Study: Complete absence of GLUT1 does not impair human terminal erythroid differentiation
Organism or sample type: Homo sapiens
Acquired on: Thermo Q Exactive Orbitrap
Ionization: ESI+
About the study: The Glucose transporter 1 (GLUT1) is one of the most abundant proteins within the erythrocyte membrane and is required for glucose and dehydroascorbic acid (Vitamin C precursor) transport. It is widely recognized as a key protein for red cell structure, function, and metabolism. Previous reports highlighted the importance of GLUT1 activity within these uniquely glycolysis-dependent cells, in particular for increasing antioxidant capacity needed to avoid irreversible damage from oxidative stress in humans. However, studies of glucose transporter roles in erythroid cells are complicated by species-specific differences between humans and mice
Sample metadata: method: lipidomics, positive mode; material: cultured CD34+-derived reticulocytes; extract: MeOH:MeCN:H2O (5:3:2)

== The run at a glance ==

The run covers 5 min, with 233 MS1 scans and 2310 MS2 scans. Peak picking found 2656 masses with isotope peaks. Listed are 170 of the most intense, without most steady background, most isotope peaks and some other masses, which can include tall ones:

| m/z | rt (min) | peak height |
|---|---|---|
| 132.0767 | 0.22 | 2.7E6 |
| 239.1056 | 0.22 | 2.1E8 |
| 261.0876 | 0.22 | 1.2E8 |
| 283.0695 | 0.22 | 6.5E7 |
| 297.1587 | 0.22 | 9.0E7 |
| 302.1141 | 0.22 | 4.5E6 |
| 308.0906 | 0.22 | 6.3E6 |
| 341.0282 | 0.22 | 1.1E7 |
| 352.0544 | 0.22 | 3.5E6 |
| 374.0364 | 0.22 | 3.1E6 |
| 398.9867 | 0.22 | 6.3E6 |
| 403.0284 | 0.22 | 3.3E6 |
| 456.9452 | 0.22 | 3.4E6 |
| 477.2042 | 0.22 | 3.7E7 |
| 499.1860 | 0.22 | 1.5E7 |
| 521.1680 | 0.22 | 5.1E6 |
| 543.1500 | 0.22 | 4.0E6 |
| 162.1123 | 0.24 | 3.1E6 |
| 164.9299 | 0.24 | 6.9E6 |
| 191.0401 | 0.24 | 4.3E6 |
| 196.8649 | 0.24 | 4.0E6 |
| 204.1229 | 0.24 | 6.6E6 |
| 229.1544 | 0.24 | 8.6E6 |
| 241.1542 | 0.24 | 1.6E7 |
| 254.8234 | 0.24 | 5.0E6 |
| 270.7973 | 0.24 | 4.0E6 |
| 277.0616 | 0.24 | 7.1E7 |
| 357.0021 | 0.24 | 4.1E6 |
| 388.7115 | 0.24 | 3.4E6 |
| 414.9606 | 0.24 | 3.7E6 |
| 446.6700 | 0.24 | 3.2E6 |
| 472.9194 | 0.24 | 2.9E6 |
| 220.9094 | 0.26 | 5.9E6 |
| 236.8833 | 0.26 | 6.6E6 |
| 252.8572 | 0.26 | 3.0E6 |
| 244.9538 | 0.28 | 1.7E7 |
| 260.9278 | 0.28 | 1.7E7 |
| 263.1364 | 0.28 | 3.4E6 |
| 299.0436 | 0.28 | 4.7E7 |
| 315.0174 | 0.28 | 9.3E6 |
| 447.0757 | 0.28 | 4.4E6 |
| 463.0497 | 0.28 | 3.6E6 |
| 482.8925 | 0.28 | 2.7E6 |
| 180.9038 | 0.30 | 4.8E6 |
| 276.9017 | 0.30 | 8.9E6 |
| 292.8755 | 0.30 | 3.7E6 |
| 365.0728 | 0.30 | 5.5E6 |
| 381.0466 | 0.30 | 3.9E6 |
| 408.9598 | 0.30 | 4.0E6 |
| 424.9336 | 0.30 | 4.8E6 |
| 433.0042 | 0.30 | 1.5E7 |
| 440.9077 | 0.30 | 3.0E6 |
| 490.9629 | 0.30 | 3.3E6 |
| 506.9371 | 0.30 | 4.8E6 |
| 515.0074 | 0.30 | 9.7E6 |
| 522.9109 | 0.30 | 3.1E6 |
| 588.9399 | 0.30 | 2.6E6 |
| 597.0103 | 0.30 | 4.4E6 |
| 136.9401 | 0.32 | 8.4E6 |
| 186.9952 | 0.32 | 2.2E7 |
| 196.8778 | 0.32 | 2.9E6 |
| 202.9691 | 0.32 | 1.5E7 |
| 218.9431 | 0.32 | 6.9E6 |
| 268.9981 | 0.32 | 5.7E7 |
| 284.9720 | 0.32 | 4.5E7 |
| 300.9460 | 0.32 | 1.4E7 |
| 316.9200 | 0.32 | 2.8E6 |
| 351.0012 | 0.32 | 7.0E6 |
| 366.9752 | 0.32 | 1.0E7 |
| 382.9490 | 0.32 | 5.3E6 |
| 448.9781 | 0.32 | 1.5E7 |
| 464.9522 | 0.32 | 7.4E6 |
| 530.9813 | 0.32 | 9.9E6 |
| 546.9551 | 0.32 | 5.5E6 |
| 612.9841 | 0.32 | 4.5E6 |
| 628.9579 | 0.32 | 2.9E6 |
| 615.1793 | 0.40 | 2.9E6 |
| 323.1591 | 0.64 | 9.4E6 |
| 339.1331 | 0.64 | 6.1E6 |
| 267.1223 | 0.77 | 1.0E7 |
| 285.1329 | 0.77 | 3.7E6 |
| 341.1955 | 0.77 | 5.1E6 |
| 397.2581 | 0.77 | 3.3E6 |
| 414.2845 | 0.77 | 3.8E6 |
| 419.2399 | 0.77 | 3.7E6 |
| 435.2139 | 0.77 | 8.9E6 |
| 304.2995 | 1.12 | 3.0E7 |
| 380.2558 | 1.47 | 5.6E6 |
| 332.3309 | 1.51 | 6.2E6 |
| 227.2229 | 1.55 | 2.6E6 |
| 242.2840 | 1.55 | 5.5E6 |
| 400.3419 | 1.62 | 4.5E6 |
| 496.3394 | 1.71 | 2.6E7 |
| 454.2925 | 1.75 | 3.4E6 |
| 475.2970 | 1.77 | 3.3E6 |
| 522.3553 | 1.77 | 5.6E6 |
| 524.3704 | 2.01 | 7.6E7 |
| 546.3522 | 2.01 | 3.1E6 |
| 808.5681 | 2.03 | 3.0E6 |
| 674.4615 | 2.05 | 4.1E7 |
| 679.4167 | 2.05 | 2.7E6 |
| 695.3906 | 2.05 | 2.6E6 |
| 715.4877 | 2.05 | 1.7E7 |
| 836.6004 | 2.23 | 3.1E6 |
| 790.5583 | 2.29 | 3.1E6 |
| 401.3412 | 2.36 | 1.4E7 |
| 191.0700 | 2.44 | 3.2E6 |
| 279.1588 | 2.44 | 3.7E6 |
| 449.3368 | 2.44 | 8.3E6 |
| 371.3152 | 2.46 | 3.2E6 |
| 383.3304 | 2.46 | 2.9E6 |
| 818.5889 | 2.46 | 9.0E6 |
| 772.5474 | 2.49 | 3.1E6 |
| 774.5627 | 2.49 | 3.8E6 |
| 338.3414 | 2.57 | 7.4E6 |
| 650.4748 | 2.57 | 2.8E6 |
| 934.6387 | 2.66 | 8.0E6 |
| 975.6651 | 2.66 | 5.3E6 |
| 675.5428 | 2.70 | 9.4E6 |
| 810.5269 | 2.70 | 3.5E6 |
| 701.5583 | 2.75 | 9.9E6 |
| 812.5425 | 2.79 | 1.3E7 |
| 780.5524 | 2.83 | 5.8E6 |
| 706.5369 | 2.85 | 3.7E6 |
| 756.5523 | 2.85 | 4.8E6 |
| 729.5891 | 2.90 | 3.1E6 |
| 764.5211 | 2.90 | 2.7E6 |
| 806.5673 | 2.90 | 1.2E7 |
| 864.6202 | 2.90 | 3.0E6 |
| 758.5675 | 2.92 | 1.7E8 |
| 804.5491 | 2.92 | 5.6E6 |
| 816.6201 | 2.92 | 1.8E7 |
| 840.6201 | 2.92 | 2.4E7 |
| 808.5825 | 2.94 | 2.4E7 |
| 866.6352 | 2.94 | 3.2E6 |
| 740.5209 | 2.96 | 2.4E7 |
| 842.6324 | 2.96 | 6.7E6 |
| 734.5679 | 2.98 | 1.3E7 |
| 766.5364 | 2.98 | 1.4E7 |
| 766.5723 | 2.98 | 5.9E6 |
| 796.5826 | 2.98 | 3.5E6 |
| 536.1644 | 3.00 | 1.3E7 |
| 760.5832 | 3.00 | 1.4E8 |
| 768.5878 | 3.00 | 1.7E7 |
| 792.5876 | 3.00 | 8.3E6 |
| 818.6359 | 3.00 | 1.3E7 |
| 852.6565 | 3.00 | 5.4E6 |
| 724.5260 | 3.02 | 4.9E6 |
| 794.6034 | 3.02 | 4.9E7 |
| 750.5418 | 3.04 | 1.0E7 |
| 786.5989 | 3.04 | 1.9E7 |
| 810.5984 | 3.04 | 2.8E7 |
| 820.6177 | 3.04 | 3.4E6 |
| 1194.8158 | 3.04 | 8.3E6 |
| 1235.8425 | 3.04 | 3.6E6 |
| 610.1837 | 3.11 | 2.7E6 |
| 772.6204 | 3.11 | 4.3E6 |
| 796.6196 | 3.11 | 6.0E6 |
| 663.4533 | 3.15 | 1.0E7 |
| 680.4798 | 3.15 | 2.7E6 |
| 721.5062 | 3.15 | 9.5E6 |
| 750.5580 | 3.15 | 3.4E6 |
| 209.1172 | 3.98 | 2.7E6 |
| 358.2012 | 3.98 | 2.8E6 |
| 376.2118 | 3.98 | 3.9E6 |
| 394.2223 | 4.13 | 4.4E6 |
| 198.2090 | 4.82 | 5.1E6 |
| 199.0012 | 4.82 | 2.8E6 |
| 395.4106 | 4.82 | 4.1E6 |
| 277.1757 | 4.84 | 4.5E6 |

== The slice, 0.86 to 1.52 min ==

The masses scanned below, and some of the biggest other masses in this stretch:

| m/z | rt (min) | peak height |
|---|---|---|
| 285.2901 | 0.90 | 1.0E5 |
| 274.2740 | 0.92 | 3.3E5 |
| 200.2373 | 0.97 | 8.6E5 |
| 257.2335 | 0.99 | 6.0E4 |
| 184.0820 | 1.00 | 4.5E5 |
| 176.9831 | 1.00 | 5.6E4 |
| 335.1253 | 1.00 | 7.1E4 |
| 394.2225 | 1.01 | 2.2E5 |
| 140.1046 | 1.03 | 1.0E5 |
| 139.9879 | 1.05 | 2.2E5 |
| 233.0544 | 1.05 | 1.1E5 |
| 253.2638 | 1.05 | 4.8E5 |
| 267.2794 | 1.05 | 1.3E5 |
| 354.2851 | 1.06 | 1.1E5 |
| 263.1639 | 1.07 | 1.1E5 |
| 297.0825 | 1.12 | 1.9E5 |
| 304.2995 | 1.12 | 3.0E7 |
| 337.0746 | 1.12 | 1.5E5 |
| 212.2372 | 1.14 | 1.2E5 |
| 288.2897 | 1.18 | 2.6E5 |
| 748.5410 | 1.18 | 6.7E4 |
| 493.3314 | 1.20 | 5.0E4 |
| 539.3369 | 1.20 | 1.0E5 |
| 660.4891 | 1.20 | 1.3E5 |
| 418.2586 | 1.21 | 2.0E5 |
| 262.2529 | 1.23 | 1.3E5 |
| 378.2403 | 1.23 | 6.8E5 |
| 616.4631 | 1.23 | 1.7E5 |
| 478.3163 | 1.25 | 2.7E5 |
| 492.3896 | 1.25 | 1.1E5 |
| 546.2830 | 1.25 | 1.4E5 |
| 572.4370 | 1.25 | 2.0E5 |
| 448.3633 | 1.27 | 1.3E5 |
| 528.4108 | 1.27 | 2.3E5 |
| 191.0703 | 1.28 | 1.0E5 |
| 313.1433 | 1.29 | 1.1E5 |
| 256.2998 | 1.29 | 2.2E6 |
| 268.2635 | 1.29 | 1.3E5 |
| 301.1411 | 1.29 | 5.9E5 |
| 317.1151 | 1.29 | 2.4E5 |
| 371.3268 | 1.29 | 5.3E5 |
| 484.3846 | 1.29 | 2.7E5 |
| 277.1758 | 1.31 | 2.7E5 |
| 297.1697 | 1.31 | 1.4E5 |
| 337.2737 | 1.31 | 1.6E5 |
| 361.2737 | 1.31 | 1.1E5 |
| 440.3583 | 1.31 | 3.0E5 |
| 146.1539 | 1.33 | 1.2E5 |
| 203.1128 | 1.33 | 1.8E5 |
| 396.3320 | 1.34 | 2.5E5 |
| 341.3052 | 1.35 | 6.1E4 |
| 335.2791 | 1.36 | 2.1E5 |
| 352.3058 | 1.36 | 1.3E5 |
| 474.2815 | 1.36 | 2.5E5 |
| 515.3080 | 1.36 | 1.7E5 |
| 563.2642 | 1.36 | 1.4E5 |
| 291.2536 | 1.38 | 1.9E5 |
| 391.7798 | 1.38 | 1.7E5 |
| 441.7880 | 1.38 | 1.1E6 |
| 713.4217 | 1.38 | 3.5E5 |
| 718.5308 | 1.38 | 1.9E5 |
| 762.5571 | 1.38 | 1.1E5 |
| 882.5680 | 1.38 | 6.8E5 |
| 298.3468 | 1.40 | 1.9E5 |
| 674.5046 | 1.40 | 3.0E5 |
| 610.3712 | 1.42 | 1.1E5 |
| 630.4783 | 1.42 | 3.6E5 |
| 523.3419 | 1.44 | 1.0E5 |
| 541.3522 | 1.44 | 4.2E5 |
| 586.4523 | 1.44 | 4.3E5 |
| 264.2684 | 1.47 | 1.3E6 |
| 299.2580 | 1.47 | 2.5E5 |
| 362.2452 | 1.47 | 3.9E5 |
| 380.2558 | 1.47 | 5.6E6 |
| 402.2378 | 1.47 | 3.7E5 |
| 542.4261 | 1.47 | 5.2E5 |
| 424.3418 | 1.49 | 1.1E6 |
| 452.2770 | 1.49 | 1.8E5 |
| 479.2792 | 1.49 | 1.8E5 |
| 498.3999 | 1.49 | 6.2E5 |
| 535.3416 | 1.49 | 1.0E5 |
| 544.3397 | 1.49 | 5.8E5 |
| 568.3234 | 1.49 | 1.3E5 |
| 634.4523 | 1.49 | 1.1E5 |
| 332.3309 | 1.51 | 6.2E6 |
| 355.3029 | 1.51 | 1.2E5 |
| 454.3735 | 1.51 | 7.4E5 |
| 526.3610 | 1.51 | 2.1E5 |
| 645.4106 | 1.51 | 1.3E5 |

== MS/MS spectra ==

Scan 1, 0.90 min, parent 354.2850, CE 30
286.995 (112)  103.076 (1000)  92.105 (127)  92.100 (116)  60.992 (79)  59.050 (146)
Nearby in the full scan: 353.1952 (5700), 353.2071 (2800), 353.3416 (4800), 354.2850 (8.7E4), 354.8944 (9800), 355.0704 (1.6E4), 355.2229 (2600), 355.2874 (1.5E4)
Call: Ion formula probably C17H40NO6+. (p = 0.71). Class: Organooxygen compounds.
Possible structures for C17H36O6 [M+NH4]+ (probability):
  CCCCCCOCCOCCOCCOCCOCCOC: 0.11
  1,7-bis[2-(2-methoxyethoxy)ethoxy]heptane, COCCOCCOCCCCCCCOCCOCCOC: 0.03
  something else: 0.86
Fragment ions:
  59.050: C3H7O+
  60.992: CHO3+
  103.076: C5H11O2+

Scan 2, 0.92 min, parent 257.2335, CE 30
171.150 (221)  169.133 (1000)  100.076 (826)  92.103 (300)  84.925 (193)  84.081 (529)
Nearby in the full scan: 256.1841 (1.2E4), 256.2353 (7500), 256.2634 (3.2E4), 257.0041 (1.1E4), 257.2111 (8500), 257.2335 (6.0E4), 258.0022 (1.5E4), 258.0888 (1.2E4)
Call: Likely formula C13H28N4O ([M+H]+, ion C13H29N4O+). (p = 0.72).
Fragment ions:
  84.081: C5H10N+
  100.076: C5H10NO+
  169.133: C9H17N2O+ loss of C4H12N2
  171.150: C9H19N2O+ loss of C4H10N2

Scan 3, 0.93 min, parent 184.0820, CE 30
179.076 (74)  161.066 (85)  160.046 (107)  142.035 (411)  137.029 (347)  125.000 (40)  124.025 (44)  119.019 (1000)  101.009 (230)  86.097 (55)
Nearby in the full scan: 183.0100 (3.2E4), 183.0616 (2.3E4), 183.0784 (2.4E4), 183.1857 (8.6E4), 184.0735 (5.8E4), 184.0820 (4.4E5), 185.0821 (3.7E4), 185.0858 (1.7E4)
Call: Probably not a sample metabolite as such: magnesium adduct ion, MgC7H14NO3+. (p = 0.67)

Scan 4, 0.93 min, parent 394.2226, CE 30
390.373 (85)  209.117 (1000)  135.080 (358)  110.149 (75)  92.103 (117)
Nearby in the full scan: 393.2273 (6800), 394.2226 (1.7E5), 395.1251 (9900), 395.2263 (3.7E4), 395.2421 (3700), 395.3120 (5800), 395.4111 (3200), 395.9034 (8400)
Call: Bisphenol A bis(2,3-dihydroxypropyl) ether, CC(C)(c1ccc(OCC(O)CO)cc1)c1ccc(OCC(O)CO)cc1; C21H28O6, [M+NH4]+. No standard was run. (p = 0.93).
Possible structures for C21H28O6 [M+NH4]+ (probability):
  Bisphenol A bis(2,3-dihydroxypropyl) ether, CC(C)(c1ccc(OCC(O)CO)cc1)c1ccc(OCC(O)CO)cc1: 0.93
  something else: 0.07
Fragment ions:
  135.080: C9H11O+
  209.117: C12H17O3+ from *C(C)(C)c1ccc(OCC(O)CO)cc1

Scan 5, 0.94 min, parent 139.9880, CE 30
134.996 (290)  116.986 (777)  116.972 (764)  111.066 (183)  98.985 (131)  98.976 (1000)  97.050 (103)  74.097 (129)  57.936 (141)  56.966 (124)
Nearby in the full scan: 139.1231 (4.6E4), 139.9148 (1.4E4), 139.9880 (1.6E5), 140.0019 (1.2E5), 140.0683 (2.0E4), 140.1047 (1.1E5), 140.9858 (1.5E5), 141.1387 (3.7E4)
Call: Reads as inorganic or metal-containing ion. (p = 0.80) The spectrum may be mixed.

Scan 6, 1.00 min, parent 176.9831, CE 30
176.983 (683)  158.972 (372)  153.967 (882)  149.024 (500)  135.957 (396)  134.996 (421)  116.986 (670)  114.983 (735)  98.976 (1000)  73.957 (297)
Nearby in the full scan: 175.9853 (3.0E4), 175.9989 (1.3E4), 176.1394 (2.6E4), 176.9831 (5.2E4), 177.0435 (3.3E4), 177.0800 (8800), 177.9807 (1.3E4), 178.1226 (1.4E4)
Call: Reads as inorganic or metal-containing ion. (p = 0.80) The spectrum may be mixed.

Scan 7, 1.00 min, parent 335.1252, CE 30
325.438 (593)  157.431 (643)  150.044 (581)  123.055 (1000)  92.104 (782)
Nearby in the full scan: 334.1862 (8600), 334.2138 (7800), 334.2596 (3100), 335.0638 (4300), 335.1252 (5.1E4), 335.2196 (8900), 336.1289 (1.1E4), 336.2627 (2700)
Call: Composition C19H20NaO4+; not identified further. Another ion of the same compound would help confirm this. Some main peaks are unassigned, so the spectrum may be mixed.

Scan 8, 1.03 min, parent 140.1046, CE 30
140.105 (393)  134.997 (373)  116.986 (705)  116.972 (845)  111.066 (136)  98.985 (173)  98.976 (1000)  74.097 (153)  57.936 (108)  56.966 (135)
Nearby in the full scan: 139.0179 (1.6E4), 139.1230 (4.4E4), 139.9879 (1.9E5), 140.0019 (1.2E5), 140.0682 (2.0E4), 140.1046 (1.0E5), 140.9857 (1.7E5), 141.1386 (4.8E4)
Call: No confident match or formula. The spectrum may be mixed.

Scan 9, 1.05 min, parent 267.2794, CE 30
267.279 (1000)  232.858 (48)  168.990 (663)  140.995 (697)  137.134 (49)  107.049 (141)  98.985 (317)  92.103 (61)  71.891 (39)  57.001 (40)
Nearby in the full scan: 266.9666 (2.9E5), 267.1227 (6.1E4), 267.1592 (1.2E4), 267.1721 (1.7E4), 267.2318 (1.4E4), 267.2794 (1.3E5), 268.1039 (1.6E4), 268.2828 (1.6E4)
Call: Ion formula probably C17H35N2+. Another ion of the same compound would help confirm this. Some main peaks are unassigned, so the spectrum may be mixed. The spectrum may be mixed.

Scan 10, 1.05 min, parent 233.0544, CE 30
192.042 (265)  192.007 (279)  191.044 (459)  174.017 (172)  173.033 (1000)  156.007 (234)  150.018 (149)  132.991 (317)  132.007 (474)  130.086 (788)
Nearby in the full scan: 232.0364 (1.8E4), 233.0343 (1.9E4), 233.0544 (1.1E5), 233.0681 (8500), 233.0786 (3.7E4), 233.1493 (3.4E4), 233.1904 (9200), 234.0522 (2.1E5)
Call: Neutral losses: C2H2O to 191.044, C2H4O2 to 173.033. The spectrum may be mixed.

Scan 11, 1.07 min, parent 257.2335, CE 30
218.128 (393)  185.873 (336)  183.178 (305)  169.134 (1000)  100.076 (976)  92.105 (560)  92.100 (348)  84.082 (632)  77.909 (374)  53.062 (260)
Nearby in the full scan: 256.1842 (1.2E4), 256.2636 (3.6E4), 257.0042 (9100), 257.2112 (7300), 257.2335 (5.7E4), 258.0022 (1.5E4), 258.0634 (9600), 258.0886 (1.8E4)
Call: Composition C13H29N4O+; not identified further. This scan alone may not settle the call. (p = 0.95).
Fragment ions:
  84.082: C5H10N+
  100.076: C5H10NO+
  169.134: C9H17N2O+ loss of C4H12N2

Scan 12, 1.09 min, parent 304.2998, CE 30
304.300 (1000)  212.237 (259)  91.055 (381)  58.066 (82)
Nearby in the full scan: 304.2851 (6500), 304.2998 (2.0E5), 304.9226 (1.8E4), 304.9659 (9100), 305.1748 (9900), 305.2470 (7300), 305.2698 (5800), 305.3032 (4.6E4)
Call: Benzododecinium, CCCCCCCCCCCC[N+](C)(C)Cc1ccccc1 or a close isomer (C21H38N, [M]+). (p = 0.97). Class: Benzene and substituted derivatives.
Fragment ions:
  58.066: C3H8N+
  91.055: C7H7+
  212.237: C14H30N+ loss of C7H8
  304.300: C21H38N+ (precursor)

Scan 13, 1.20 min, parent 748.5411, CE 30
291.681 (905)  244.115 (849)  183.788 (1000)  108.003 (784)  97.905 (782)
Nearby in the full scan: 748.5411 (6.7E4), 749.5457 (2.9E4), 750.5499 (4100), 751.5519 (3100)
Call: Ion formula probably C36H78NO14+. This scan alone may not settle the call. Some main peaks are unassigned, so the spectrum may be mixed.

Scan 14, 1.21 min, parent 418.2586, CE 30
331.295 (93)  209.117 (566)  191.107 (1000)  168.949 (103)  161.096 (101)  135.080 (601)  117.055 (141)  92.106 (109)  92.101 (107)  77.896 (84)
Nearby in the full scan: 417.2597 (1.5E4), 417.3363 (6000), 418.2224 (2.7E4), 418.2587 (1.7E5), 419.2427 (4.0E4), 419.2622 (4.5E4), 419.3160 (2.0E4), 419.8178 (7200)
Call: Ion formula probably C24H36NO5+. This scan alone may not settle the call. (p = 0.79).
Possible structures for C24H32O5 [M+NH4]+ (probability):
  CC(C)OCC(O)COc1ccc(C(C)(C)c2ccc(OCC3CO3)cc2)cc1 (in silico): 0.10
  something else: 0.90
Fragment ions:
  117.055: C5H9O3+
  135.080: C9H11O+
  161.096: C11H13O+
  191.107: C12H15O2+

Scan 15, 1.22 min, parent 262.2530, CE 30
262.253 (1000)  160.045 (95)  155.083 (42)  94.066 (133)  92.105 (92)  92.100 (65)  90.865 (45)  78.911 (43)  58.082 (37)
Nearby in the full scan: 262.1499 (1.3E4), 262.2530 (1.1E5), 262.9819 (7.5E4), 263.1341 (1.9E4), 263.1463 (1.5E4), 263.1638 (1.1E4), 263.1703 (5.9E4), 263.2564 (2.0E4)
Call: Ion formula probably C18H32N+.

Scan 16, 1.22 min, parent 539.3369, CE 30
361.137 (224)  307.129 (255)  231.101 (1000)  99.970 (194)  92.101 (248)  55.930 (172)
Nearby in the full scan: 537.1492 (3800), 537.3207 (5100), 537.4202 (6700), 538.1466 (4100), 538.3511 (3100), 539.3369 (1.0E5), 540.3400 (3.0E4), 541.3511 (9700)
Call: Formula candidates: C27H48N4O5P+, score 0.25.

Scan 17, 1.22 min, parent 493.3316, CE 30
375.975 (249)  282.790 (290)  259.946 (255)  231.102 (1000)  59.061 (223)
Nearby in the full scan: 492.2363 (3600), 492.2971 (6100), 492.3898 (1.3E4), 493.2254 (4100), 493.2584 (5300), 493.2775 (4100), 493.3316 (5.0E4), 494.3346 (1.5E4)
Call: Formula candidates: C32H45O4+, score 0.14.

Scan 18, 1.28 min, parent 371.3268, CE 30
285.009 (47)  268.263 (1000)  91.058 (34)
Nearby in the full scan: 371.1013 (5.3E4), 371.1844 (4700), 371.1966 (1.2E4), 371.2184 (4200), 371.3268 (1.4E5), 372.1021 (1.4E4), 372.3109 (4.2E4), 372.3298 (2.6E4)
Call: Composition C21H43N2O3+; not identified further. (p = 1.00).
Fragment ions:
  268.263: C17H34NO+

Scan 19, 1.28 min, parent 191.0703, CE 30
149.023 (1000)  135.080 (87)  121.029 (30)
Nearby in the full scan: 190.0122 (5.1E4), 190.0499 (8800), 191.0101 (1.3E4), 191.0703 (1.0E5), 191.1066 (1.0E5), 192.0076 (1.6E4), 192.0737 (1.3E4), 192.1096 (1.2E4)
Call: Composition C11H11O3+; not identified further. (p = 0.99).
Possible structures for C11H12O4 [M+H-H2O]+ (probability):
  2-propoxycarbonylbenzoic acid, CCCOC(=O)c1ccccc1C(=O)O: 0.23
  something else: 0.77
Fragment ions:
  135.080: C9H11O+ loss of C2O2
  149.023: C8H5O3+ loss of C3H6

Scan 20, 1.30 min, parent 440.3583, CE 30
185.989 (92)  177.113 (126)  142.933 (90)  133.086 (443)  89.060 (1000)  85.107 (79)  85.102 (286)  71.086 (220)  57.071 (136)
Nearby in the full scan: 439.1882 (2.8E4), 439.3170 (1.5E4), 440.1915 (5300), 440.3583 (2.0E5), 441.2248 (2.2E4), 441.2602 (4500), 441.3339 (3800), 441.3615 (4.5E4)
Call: Tentatively CCCCCCCCCCOCCOCCOCCOCCOCCOCCO or a related isomer (C22H46O7, [M+NH4]+). (p = 0.61). Class: Organooxygen compounds.
Fragment ions:
  57.071: C4H9+
  71.086: C5H11+
  85.102: C6H13+
  89.060: C4H9O2+
  133.086: C6H13O3+
  177.113: C8H17O4+

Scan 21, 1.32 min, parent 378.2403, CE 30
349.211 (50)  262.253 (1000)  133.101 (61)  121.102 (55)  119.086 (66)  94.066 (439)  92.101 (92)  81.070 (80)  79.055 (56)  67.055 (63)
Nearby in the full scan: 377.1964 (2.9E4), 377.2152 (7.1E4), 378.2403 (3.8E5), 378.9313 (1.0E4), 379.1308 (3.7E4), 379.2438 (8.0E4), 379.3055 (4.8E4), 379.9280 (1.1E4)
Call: Composition C18H37NO5P+; not identified further.

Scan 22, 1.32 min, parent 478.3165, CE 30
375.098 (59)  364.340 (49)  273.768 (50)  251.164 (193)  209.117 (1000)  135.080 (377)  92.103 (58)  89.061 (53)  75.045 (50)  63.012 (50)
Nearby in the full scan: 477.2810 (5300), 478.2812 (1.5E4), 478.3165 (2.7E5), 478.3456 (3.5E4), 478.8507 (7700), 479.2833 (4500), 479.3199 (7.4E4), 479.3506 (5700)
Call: Tentatively CC(C)OCC(O)COc1ccc(C(C)(C)c2ccc(OCC(O)COC(C)C)cc2)cc1 or a related isomer (C27H40O6, [M+NH4]+). (p = 0.50).
Possible structures for C27H40O6 [M+NH4]+ (probability):
  CC(C)OCC(O)COc1ccc(C(C)(C)c2ccc(OCC(O)COC(C)C)cc2)cc1: 0.41
  something else: 0.59
Fragment ions:
  75.045: C3H7O2+
  135.080: C9H11O+
  209.117: C12H17O3+
  251.164: C15H23O3+

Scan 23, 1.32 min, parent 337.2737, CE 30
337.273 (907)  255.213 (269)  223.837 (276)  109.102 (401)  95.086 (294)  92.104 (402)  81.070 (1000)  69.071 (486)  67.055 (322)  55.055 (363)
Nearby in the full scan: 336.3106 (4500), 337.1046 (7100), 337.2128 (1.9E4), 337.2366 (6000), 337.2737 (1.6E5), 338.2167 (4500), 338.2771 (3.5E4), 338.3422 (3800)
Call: Tentatively the lipid MG 18:2 (C21H38O4, [M+H-H2O]+). (p = 0.68).
Fragment ions:
  55.055: C4H7+
  67.055: C5H7+
  69.071: C5H9+
  81.070: C6H9+
  95.086: C7H11+
  109.102: C8H13+
  337.273: C21H37O3+ (precursor)

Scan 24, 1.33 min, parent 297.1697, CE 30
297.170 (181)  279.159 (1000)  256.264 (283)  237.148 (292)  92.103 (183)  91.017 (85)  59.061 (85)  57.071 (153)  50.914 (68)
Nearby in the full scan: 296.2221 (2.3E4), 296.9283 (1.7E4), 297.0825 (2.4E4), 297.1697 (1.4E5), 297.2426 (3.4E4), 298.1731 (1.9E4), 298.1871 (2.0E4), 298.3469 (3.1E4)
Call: Ion formula probably C16H25O5+. Another ion of the same compound would help confirm this. (p = 0.88).
Fragment ions:
  57.071: C4H9+
  279.159: C16H23O4+ loss of H2O
  297.170: C16H25O5+ (precursor)

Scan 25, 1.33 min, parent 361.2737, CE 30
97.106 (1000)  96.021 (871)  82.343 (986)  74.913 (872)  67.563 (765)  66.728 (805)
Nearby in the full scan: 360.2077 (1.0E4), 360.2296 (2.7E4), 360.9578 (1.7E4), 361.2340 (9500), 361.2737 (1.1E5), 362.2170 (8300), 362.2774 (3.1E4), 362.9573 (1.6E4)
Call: Ion formula probably C23H37O3+. This scan alone may not settle the call. Some main peaks are unassigned, so the spectrum may be mixed.

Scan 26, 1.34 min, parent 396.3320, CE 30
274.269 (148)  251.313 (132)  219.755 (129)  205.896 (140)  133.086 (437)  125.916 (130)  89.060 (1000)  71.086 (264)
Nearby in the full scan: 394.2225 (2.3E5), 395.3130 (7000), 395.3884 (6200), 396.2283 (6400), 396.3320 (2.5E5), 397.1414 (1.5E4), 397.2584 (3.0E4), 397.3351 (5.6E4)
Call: Likely formula C20H42O6 ([M+NH4]+, ion C20H46NO6+). (p = 0.91). Class: Organooxygen compounds.
Possible structures for C20H42O6 [M+NH4]+ (probability):
  2-[2-[2-[2-(2-decoxyethoxy)ethoxy]ethoxy]ethoxy]ethanol, CCCCCCCCCCOCCOCCOCCOCCOCCO: 0.14
  CCCCCCCCC(C)OCCOCCOCCOCCOCCO: 0.13
  CCCCCCC(C)CCOCCOCCOCCOCCOCCO: 0.04
  CCCCCCCC(CC)OCCOCCOCCOCCOCCO: 0.03
  something else: 0.66
Fragment ions:
  71.086: C5H11+
  89.060: C4H9O2+
  133.086: C6H13O3+

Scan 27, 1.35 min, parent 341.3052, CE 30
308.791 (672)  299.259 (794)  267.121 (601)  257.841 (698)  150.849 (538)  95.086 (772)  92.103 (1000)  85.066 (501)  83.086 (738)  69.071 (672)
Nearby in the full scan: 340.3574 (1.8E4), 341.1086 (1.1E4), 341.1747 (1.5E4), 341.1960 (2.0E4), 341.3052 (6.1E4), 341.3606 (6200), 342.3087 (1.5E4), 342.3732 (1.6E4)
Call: Ion formula probably C21H41O3+. Some main peaks are unassigned, so the spectrum may be mixed. The spectrum may be mixed.

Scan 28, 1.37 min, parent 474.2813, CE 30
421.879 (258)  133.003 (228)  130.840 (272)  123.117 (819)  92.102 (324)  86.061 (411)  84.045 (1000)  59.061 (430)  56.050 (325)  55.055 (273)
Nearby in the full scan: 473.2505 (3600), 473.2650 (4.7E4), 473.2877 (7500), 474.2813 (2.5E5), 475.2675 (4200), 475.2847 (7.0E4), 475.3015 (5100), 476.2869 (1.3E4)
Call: No confident match or formula.

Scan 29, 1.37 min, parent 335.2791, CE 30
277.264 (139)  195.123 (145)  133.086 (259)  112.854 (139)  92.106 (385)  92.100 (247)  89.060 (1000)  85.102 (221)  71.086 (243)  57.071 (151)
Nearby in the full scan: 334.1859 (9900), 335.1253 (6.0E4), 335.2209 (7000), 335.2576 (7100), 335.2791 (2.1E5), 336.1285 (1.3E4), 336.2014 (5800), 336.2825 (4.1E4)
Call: Likely formula C18H38O5 ([M+H]+, ion C18H39O5+). (p = 0.97). Class: Organooxygen compounds.
Possible structures for C18H38O5 [M+H]+ (probability):
  2-[2-[2-(2-decoxyethoxy)ethoxy]ethoxy]ethanol, CCCCCCCCCCOCCOCCOCCOCCO: 0.44
  2-[2-[2-[2-(8-methylnonoxy)ethoxy]ethoxy]ethoxy]ethanol, CC(C)CCCCCCCOCCOCCOCCOCCO: 0.04
  2-[2-[2-[2-(7-methylnonoxy)ethoxy]ethoxy]ethoxy]ethanol, CCC(C)CCCCCCOCCOCCOCCOCCO: 0.04
  something else: 0.48
Fragment ions:
  57.071: C4H9+
  71.086: C5H11+
  85.102: C6H13+
  195.123: C8H19O5+

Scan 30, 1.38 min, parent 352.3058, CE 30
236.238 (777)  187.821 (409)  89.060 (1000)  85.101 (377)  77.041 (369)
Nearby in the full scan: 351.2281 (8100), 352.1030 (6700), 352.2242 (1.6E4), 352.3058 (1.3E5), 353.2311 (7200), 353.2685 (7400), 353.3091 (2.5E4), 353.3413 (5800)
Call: Composition C18H42NO5+; not identified further. Another ion of the same compound would help confirm this. (p = 0.92).
Fragment ions:
  85.101: C6H13+
  236.238: C16H30N+

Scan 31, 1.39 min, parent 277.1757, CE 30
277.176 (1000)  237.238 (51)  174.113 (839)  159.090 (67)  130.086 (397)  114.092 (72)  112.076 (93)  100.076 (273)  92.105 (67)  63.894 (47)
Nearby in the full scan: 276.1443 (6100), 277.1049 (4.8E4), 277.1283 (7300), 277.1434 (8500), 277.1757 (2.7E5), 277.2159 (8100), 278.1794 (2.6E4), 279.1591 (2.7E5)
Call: Ion formula probably C12H25N2O5+. (p = 0.81).
Fragment ions:
  100.076: C5H10NO+
  112.076: C6H10NO+
  114.092: C6H12NO+
  130.086: C6H12NO2+
  174.113: C8H16NO3+
  277.176: C12H25N2O5+ (precursor)

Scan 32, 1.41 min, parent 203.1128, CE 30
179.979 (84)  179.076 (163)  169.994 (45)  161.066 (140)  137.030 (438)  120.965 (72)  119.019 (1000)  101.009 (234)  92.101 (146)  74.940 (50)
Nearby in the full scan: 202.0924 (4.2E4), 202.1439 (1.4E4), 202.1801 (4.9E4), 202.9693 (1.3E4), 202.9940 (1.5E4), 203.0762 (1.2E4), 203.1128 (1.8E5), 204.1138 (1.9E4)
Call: Probably not a sample metabolite as such: magnesium adduct ion, MgC8H19O4+. (p = 0.80)

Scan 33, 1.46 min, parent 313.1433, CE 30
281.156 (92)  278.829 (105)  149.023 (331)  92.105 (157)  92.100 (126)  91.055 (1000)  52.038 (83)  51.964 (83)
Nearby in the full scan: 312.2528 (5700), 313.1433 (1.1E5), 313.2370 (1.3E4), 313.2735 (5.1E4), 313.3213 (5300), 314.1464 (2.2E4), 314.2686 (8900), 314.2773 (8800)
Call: Benzyl butyl phthalate, CCCCOC(=O)c1ccccc1C(=O)OCc1ccccc1 or a close isomer (C19H20O4, [M+H]+). (p = 0.92). Class: Benzene and substituted derivatives.
Possible structures for C19H20O4 [M+H]+ (probability):
  Benzyl butyl phthalate, CCCCOC(=O)c1ccccc1C(=O)OCc1ccccc1: 0.39
  something else: 0.61
Fragment ions:
  91.055: C7H7+
  149.023: C8H5O3+

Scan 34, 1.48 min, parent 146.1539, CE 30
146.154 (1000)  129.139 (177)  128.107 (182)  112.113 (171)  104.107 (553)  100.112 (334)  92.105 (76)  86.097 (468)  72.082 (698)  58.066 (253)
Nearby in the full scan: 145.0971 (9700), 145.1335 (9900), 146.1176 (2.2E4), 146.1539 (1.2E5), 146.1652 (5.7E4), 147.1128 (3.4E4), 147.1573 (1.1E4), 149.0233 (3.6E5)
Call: Likely formula C8H19NO ([M+H]+, ion C8H20NO+). (p = 0.86). Class: Organonitrogen compounds.
Fragment ions:
  58.066: C3H8N+ loss of C5H12O
  72.082: C4H10N+ loss of C4H10O
  86.097: C5H12N+ loss of C3H8O
  100.112: C6H14N+ loss of C2H6O
  104.107: C5H14NO+ loss of C3H6
  112.113: C7H14N+
  146.154: C8H20NO+ (precursor)

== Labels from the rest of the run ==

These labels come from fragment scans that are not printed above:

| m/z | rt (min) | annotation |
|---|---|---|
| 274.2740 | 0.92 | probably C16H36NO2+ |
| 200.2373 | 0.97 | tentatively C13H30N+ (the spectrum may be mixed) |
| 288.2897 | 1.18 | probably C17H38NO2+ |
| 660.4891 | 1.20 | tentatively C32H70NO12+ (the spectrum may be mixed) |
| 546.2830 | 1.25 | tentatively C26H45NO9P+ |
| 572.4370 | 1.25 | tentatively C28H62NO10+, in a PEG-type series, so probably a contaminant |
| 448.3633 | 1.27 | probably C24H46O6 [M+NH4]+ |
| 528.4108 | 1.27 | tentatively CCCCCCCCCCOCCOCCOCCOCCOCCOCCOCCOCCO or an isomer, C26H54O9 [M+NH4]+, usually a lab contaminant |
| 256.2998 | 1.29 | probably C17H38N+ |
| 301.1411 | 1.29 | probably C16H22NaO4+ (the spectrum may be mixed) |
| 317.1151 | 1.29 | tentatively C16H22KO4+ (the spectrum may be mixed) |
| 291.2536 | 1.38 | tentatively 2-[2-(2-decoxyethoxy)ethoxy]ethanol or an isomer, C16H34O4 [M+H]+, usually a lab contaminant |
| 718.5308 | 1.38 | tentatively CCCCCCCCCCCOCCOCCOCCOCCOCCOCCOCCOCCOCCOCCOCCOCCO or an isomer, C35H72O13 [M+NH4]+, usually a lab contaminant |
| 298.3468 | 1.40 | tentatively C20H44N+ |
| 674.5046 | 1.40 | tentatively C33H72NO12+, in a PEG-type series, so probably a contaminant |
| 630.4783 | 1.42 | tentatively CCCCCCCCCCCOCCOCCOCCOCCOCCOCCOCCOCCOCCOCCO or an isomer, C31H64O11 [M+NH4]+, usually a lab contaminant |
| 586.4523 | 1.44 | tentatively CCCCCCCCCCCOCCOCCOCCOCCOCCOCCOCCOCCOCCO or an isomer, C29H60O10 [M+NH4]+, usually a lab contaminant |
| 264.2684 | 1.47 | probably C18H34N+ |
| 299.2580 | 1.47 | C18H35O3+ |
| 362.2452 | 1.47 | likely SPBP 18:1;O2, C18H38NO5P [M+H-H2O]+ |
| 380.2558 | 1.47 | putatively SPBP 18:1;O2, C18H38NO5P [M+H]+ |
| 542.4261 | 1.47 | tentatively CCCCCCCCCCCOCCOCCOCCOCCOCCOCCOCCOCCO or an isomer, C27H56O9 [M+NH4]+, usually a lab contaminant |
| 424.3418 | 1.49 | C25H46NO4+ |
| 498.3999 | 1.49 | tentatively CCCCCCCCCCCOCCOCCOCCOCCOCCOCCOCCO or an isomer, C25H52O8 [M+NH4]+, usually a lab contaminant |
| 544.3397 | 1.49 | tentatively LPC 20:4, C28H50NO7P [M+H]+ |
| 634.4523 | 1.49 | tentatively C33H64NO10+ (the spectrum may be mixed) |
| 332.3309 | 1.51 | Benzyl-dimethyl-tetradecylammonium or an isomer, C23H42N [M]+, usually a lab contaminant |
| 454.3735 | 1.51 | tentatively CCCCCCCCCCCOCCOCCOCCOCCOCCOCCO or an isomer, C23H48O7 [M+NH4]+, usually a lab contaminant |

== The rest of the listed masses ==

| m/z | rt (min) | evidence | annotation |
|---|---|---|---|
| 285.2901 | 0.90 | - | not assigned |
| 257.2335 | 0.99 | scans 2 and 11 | probably C13H28N4O [M+H]+ |
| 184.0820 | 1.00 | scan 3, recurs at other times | probably a magnesium adduct ion (perhaps background, or a peak's tail) |
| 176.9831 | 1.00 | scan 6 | probably an inorganic or metal-containing ion |
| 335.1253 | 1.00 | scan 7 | probably C19H20NaO4+ (the spectrum may be mixed) |
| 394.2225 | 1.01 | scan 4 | Bisphenol A bis(2,3-dihydroxypropyl) ether, C21H28O6 [M+NH4]+, usually a lab contaminant |
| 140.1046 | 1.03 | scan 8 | not assigned |
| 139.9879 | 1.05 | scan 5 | probably an inorganic or metal-containing ion |
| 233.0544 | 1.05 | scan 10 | not assigned |
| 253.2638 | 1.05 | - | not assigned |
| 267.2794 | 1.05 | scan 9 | tentatively C17H35N2+ (the spectrum may be mixed) |
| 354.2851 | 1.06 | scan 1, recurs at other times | tentatively C17H40NO6+ (perhaps background, or a peak's tail) |
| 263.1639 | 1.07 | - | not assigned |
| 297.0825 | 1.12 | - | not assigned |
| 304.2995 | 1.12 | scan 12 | Benzododecinium or an isomer, C21H38N [M]+, usually a lab contaminant |
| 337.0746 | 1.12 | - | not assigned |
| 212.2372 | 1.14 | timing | probably an in-source fragment of the molecule that gives 304.2995 (Benzododecinium or an isomer), usually a lab contaminant |
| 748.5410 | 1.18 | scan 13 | tentatively C36H78NO14+ (the spectrum may be mixed) |
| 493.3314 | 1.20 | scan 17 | not assigned |
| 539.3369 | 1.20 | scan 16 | not assigned |
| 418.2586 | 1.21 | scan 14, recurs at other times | tentatively C24H36NO5+ (perhaps background, or a peak's tail) |
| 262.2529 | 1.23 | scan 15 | tentatively C18H32N+ |
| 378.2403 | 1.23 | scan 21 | probably C18H37NO5P+ |
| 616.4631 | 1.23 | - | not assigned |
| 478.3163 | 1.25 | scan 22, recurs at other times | tentatively CC(C)OCC(O)COc1ccc(C(C)(C)c2ccc(OCC(O)COC(C)C)cc2)cc1 or an isomer, C27H40O6 [M+NH4]+, usually a lab contaminant (perhaps background, or a peak's tail) |
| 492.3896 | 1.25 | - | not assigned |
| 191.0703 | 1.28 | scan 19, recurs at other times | C11H11O3+ (perhaps background, or a peak's tail) |
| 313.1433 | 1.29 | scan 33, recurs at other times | Benzyl butyl phthalate or an isomer, C19H20O4 [M+H]+, usually a lab contaminant (perhaps background, or a peak's tail) |
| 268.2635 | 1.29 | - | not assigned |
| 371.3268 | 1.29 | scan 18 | C21H43N2O3+ |
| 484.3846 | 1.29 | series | probably a PEG-type polymer or detergent, one of a series 44.026 Da apart in neutral mass |
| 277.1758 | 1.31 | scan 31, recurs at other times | tentatively C12H25N2O5+ (perhaps background, or a peak's tail) |
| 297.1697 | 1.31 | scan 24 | tentatively C16H25O5+ |
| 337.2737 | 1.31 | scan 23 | tentatively MG 18:2, C21H38O4 [M+H-H2O]+ |
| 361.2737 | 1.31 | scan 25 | tentatively C23H37O3+ (the spectrum may be mixed) |
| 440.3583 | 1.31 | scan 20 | tentatively CCCCCCCCCCOCCOCCOCCOCCOCCOCCO or an isomer, C22H46O7 [M+NH4]+, usually a lab contaminant |
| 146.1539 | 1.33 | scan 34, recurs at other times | probably C8H19NO [M+H]+ (perhaps background, or a peak's tail) |
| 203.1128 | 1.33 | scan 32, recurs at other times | probably a magnesium adduct ion (perhaps background, or a peak's tail) |
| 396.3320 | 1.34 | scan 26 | probably C20H42O6 [M+NH4]+, in a PEG-type series, so probably a contaminant |
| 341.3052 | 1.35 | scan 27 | tentatively C21H41O3+ (the spectrum may be mixed) |
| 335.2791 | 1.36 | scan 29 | probably C18H38O5 [M+H]+ |
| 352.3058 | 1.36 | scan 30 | probably C18H42NO5+ |
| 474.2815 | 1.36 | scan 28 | not assigned |
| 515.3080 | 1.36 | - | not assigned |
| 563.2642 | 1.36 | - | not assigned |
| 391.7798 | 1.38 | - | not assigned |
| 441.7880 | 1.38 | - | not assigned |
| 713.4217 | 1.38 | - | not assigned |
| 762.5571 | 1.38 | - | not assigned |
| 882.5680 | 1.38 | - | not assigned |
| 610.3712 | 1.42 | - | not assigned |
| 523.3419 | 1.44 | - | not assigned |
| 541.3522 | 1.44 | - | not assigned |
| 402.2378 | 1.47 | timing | probably [M+Na]+ of the molecule that gives 380.2558 (putatively SPBP 18:1;O2) |
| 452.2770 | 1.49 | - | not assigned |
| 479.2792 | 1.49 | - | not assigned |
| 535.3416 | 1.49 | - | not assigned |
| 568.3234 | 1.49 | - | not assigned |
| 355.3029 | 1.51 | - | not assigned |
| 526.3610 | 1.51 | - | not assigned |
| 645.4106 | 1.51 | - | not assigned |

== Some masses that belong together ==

- At 1.12 min, 2 masses probably come from one molecule, Benzododecinium or an isomer (C21H38N), usually a lab contaminant: 304.2995 [M]+ and 212.2372 fragment.
- At 1.47 min, 2 masses probably come from one molecule, putatively SPBP 18:1;O2 (C18H38NO5P): 380.2558 [M+H]+ and 402.2378 [M+Na]+.